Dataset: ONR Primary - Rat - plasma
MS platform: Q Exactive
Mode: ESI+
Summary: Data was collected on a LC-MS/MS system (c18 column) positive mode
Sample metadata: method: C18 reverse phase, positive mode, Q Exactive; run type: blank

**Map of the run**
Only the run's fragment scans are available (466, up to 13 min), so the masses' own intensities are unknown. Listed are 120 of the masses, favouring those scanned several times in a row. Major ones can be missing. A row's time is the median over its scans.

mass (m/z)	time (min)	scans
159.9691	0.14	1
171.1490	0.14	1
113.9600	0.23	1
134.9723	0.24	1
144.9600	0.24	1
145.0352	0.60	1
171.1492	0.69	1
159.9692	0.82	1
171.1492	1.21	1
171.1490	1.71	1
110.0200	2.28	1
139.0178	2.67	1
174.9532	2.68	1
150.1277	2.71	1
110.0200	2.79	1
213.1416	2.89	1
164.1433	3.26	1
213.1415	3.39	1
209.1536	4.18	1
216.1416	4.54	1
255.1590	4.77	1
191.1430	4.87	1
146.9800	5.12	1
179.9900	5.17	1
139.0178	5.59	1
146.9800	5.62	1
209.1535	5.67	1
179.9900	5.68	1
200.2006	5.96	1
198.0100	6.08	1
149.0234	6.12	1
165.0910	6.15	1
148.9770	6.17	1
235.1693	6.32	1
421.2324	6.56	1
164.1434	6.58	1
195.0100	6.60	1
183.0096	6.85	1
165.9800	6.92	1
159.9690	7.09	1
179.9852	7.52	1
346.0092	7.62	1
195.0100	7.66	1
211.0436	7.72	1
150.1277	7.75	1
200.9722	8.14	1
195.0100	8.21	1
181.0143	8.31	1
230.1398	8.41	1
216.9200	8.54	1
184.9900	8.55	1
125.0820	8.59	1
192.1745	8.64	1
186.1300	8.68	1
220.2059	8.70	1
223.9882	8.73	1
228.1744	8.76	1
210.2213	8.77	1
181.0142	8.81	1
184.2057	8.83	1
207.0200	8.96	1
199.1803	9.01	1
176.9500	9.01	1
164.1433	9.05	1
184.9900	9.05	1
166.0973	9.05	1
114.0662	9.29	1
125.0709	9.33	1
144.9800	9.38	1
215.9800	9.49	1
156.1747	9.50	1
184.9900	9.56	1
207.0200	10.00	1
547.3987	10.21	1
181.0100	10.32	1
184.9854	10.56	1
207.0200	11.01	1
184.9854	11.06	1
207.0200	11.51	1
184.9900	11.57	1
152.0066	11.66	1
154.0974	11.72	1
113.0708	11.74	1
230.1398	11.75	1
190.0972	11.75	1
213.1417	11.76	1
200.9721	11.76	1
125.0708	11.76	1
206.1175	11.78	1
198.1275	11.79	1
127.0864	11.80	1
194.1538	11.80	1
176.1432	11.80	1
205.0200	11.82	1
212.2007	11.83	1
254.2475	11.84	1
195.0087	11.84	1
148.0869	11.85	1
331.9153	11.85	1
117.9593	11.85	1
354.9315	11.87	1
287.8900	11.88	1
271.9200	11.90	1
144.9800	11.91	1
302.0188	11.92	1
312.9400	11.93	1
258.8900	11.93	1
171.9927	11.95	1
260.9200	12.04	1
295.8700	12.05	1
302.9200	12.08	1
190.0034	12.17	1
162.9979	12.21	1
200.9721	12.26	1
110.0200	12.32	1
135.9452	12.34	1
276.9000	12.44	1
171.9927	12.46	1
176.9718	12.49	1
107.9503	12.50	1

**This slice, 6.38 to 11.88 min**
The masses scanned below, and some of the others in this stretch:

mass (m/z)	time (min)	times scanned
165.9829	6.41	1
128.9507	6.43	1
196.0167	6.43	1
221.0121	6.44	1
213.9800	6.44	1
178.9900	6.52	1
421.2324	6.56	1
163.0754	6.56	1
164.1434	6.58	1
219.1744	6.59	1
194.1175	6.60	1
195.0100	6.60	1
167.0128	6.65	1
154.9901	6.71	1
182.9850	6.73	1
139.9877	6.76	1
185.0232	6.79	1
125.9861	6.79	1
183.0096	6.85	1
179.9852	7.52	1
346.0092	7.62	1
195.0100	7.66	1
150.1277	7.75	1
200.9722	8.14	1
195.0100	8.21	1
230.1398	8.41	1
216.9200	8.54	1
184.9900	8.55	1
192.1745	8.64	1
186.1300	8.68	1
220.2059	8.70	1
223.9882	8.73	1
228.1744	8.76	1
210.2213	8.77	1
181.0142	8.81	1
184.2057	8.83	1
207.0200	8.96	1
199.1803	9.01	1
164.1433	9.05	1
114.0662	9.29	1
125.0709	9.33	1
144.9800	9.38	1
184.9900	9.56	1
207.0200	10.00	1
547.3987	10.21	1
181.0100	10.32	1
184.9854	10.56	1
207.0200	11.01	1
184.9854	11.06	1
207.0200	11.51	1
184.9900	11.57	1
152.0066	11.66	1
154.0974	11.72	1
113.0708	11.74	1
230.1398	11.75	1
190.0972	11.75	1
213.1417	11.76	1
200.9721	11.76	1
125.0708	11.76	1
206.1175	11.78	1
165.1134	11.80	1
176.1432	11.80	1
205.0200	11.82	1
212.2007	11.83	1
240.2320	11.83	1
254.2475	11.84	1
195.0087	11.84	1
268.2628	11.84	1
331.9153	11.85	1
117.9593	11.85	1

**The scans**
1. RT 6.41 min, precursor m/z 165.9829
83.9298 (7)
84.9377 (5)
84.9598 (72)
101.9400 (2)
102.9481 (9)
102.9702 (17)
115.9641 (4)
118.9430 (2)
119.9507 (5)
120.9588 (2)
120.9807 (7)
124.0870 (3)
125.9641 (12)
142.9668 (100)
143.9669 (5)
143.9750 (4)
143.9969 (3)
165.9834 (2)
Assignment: Reads as inorganic or metal-containing ion. Estimated probability 0.80.

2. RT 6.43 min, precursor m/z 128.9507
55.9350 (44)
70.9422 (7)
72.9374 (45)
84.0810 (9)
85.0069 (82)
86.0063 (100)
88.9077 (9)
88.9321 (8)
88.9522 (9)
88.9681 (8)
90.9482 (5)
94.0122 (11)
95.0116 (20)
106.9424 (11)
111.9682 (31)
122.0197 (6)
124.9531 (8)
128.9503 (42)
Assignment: Reads as inorganic or metal-containing ion. Estimated probability 0.80.

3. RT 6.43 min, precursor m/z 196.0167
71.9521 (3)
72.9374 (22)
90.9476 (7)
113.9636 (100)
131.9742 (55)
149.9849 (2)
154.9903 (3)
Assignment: Reads as inorganic or metal-containing ion. Estimated probability 0.80.

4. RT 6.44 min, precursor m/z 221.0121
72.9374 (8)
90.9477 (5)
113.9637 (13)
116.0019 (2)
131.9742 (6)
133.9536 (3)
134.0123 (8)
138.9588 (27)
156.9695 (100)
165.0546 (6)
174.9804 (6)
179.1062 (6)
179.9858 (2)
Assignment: Reads as inorganic or metal-containing ion. Estimated probability 0.80.

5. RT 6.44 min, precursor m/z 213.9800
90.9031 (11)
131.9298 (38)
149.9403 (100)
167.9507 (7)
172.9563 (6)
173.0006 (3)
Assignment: Reads as inorganic or metal-containing ion. Estimated probability 0.80.

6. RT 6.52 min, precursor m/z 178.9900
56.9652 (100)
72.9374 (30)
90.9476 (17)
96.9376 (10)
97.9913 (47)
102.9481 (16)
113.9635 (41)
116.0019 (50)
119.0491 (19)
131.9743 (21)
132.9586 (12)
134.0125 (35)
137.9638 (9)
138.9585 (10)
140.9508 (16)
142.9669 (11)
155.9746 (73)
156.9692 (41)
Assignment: Reads as inorganic or metal-containing ion. Estimated probability 0.80.

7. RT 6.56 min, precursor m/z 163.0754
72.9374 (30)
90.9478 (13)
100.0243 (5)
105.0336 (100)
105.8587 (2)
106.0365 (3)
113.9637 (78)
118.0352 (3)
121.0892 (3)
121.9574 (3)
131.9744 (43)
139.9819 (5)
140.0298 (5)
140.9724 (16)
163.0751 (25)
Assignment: Composition C10H11O2+; not identified further. Much of the strong signal is not assigned to this ion.

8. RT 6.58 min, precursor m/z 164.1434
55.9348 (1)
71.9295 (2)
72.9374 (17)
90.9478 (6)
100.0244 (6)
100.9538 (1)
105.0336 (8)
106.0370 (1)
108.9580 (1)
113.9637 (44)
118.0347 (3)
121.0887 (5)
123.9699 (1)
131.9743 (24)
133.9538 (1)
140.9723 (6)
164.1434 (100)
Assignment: Reads as inorganic or metal-containing ion. Estimated probability 0.80.

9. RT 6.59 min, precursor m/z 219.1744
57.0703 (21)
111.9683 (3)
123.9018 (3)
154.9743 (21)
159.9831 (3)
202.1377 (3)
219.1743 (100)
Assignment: Composition C15H23O+; not identified further. This scan alone may not settle the call.

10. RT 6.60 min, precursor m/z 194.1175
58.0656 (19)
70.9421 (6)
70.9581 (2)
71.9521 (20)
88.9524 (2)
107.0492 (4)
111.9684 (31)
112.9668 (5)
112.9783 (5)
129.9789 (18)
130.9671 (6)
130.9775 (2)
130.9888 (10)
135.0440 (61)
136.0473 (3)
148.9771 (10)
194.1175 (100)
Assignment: [M]+ of C11H16NO2; best candidate, uncertain: (4-carboxyphenyl)methyl-trimethylazanium, C[N+](C)(C)Cc1ccc(C(=O)O)cc1.

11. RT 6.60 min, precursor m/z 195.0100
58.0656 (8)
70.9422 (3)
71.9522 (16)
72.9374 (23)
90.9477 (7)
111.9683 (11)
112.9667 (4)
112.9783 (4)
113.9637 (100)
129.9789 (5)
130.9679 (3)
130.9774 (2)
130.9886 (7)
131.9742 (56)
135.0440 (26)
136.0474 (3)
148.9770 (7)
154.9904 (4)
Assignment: Reads as inorganic or metal-containing ion. Estimated probability 0.80.

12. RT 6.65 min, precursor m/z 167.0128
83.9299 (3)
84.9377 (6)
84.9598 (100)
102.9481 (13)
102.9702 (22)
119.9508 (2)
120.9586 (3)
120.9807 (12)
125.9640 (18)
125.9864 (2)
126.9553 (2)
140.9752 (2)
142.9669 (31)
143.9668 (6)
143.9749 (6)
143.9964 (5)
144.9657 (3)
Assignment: Reads as inorganic or metal-containing ion. Estimated probability 0.80.

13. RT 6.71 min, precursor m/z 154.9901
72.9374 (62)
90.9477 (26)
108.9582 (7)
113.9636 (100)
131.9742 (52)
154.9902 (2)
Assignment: Reads as inorganic or metal-containing ion. Estimated probability 0.80.

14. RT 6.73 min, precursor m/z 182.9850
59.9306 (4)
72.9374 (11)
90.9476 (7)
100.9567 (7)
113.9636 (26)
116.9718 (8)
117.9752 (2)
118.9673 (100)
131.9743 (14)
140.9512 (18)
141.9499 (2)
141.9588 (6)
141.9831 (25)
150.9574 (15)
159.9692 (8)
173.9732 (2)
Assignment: Reads as inorganic or metal-containing ion. Estimated probability 0.80.

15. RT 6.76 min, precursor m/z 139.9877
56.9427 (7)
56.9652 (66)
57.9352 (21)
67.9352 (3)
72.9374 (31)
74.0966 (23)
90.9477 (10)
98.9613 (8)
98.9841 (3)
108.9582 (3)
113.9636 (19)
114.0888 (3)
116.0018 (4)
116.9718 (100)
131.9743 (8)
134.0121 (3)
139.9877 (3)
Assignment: Reads as inorganic or metal-containing ion. Estimated probability 0.80.

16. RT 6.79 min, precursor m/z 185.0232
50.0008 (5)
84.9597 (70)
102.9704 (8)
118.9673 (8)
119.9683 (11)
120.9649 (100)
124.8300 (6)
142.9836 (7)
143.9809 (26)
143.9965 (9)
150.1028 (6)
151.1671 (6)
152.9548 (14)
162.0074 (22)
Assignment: Reads as inorganic or metal-containing ion. Estimated probability 0.80.

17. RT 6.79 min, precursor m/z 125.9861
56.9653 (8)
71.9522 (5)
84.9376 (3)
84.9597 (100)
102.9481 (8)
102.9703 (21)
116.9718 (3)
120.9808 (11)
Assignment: Reads as inorganic or metal-containing ion. Estimated probability 0.80.

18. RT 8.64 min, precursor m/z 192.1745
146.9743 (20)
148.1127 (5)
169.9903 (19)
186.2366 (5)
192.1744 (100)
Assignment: Ion formula probably C13H22N+.

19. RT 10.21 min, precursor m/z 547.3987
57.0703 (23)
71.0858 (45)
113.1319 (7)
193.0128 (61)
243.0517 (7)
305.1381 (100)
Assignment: Composition C33H55O6+; not identified further. Estimated probability 1.00. Likely class: Benzene and substituted derivatives.
Peak formulas, by exact mass: 305.1381 C17H21O5+; 193.0128 C9H5O5+; 113.1319 C8H17+; 71.0858 C5H11+; 57.0703 C4H9+

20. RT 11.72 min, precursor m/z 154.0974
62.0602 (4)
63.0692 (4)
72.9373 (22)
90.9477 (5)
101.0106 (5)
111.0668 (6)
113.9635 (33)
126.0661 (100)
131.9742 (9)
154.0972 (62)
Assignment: Composition C7H12N3O+; not identified further. This ion alone may not settle the call. Estimated probability 0.95.
Peak formulas, by exact mass: 154.0972 precursor; 126.0661 C5H8N3O+

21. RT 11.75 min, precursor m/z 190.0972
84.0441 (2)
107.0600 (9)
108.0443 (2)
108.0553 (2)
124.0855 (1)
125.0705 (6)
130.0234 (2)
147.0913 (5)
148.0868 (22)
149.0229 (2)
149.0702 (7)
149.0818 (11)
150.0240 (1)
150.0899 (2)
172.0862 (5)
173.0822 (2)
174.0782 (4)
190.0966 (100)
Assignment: Composition C10H12N3O+; not identified further. Estimated probability 1.00.
Peak formulas, by exact mass: 190.0966 precursor; 174.0782 C10H10N2O+•; 172.0862 C10H10N3+; 149.0702 C8H9N2O+; 148.0868 C8H10N3+; 147.0913 C9H11N2+; 125.0705 C6H9N2O+; 108.0553 C5H6N3+; 108.0443 C6H6NO+; 107.0600 C6H7N2+; 84.0441 C4H6NO+

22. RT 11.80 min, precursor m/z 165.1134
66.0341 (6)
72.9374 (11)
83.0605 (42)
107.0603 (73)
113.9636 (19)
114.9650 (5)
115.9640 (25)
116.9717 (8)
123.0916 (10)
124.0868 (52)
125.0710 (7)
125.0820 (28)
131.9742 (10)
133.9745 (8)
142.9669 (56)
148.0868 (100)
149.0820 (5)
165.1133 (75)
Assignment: Composition C8H13N4+; not identified further. Estimated probability 1.00.
Peak formulas, by exact mass: 165.1133 precursor; 149.0820 C7H9N4+; 148.0868 C8H10N3+; 125.0820 C5H9N4+; 124.0868 C6H10N3+; 123.0916 C7H11N2+; 107.0603 C6H7N2+; 83.0605 C4H7N2+; 66.0341 C4H4N+

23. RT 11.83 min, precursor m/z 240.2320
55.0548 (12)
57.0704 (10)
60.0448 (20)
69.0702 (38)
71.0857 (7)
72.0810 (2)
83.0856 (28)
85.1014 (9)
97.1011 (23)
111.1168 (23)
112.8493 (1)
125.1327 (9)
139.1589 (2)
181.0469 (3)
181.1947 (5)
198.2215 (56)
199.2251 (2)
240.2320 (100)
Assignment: Composition C15H30NO+; not identified further. Estimated probability 1.00.
Peak formulas, by exact mass: 240.2320 precursor; 198.2215 C13H28N+; 181.1947 C13H25+; 125.1327 C9H17+; 111.1168 C8H15+; 97.1011 C7H13+; 85.1014 C6H13+; 83.0856 C6H11+; 71.0857 C5H11+; 69.0702 C5H9+; 60.0448 C2H6NO+; 57.0704 C4H9+; 55.0548 C4H7+

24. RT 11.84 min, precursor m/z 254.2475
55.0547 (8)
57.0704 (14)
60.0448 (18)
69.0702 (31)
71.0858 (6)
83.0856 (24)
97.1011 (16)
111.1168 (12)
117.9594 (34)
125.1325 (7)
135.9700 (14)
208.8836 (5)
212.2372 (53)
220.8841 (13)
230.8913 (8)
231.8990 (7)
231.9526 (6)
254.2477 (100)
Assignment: Composition C16H32NO+; not identified further. Estimated probability 0.98.
Peak formulas, by exact mass: 254.2477 precursor; 212.2372 C14H30N+; 125.1325 C9H17+; 111.1168 C8H15+; 97.1011 C7H13+; 83.0856 C6H11+; 71.0858 C5H11+; 69.0702 C5H9+; 60.0448 C2H6NO+; 57.0704 C4H9+; 55.0547 C4H7+

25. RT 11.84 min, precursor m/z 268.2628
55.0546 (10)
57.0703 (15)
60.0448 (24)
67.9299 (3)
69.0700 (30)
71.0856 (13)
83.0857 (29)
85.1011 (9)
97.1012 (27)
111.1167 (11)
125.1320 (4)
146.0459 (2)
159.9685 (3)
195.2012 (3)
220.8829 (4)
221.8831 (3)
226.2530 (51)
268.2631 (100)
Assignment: Composition C17H34NO+; not identified further. Estimated probability 1.00.
Peak formulas, by exact mass: 268.2631 precursor; 226.2530 C15H32N+; 125.1320 C9H17+; 111.1167 C8H15+; 97.1012 C7H13+; 85.1011 C6H13+; 83.0857 C6H11+; 71.0856 C5H11+; 69.0700 C5H9+; 60.0448 C2H6NO+; 57.0703 C4H9+; 55.0546 C4H7+

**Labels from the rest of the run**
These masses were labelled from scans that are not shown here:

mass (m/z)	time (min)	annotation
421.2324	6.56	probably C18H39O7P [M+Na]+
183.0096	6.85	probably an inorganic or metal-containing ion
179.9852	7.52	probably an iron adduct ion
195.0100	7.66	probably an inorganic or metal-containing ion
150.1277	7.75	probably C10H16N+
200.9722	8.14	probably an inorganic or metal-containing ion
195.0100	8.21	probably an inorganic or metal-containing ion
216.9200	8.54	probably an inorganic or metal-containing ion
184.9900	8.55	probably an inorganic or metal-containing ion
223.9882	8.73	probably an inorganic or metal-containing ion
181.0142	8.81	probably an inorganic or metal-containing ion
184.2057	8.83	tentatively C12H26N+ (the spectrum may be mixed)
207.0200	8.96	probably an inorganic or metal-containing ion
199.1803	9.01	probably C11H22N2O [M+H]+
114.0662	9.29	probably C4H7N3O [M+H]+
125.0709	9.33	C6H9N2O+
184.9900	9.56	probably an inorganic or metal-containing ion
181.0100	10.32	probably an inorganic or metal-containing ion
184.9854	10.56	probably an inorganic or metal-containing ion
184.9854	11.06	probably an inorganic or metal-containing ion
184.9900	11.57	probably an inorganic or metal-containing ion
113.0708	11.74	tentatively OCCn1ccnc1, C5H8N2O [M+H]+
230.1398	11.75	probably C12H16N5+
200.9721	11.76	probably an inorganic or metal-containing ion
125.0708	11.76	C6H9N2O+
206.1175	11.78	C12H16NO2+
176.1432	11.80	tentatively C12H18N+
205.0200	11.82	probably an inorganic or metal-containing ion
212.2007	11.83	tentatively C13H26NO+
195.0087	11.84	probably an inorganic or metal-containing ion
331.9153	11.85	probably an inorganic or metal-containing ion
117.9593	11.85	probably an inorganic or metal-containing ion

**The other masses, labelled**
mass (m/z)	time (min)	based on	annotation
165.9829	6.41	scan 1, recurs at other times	probably an inorganic or metal-containing ion (perhaps background, or a peak's tail)
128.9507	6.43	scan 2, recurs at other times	probably an inorganic or metal-containing ion (perhaps background, or a peak's tail)
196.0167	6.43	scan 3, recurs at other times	probably an inorganic or metal-containing ion (perhaps background, or a peak's tail)
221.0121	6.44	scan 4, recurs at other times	probably an inorganic or metal-containing ion (perhaps background, or a peak's tail)
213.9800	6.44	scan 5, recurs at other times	probably an inorganic or metal-containing ion (perhaps background, or a peak's tail)
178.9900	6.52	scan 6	probably an inorganic or metal-containing ion
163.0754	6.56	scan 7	probably C10H11O2+ (the spectrum may be mixed)
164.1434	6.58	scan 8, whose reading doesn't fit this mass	no label
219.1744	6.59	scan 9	probably C15H23O+
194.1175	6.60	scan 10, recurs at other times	tentatively (4-carboxyphenyl)methyl-trimethylazanium, C11H16NO2 [M]+, usually a lab contaminant (perhaps background, or a peak's tail)
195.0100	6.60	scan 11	probably an inorganic or metal-containing ion
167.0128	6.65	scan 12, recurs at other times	probably an inorganic or metal-containing ion (perhaps background, or a peak's tail)
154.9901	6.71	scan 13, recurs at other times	probably an inorganic or metal-containing ion (perhaps background, or a peak's tail)
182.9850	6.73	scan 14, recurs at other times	probably an inorganic or metal-containing ion (perhaps background, or a peak's tail)
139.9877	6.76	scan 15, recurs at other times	probably an inorganic or metal-containing ion (perhaps background, or a peak's tail)
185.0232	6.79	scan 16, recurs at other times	probably an inorganic or metal-containing ion (perhaps background, or a peak's tail)
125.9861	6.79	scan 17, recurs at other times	probably an inorganic or metal-containing ion (perhaps background, or a peak's tail)
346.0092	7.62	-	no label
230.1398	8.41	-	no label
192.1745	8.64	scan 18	tentatively C13H22N+
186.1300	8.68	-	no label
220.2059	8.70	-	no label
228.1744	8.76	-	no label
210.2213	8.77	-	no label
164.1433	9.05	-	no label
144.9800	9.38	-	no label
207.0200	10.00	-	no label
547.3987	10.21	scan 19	C33H55O6+
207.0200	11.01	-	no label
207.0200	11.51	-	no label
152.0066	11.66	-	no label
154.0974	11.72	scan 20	probably C7H12N3O+
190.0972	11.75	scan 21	C10H12N3O+
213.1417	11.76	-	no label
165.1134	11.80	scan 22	C8H13N4+
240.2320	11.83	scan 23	C15H30NO+
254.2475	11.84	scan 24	C16H32NO+
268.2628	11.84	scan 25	C17H34NO+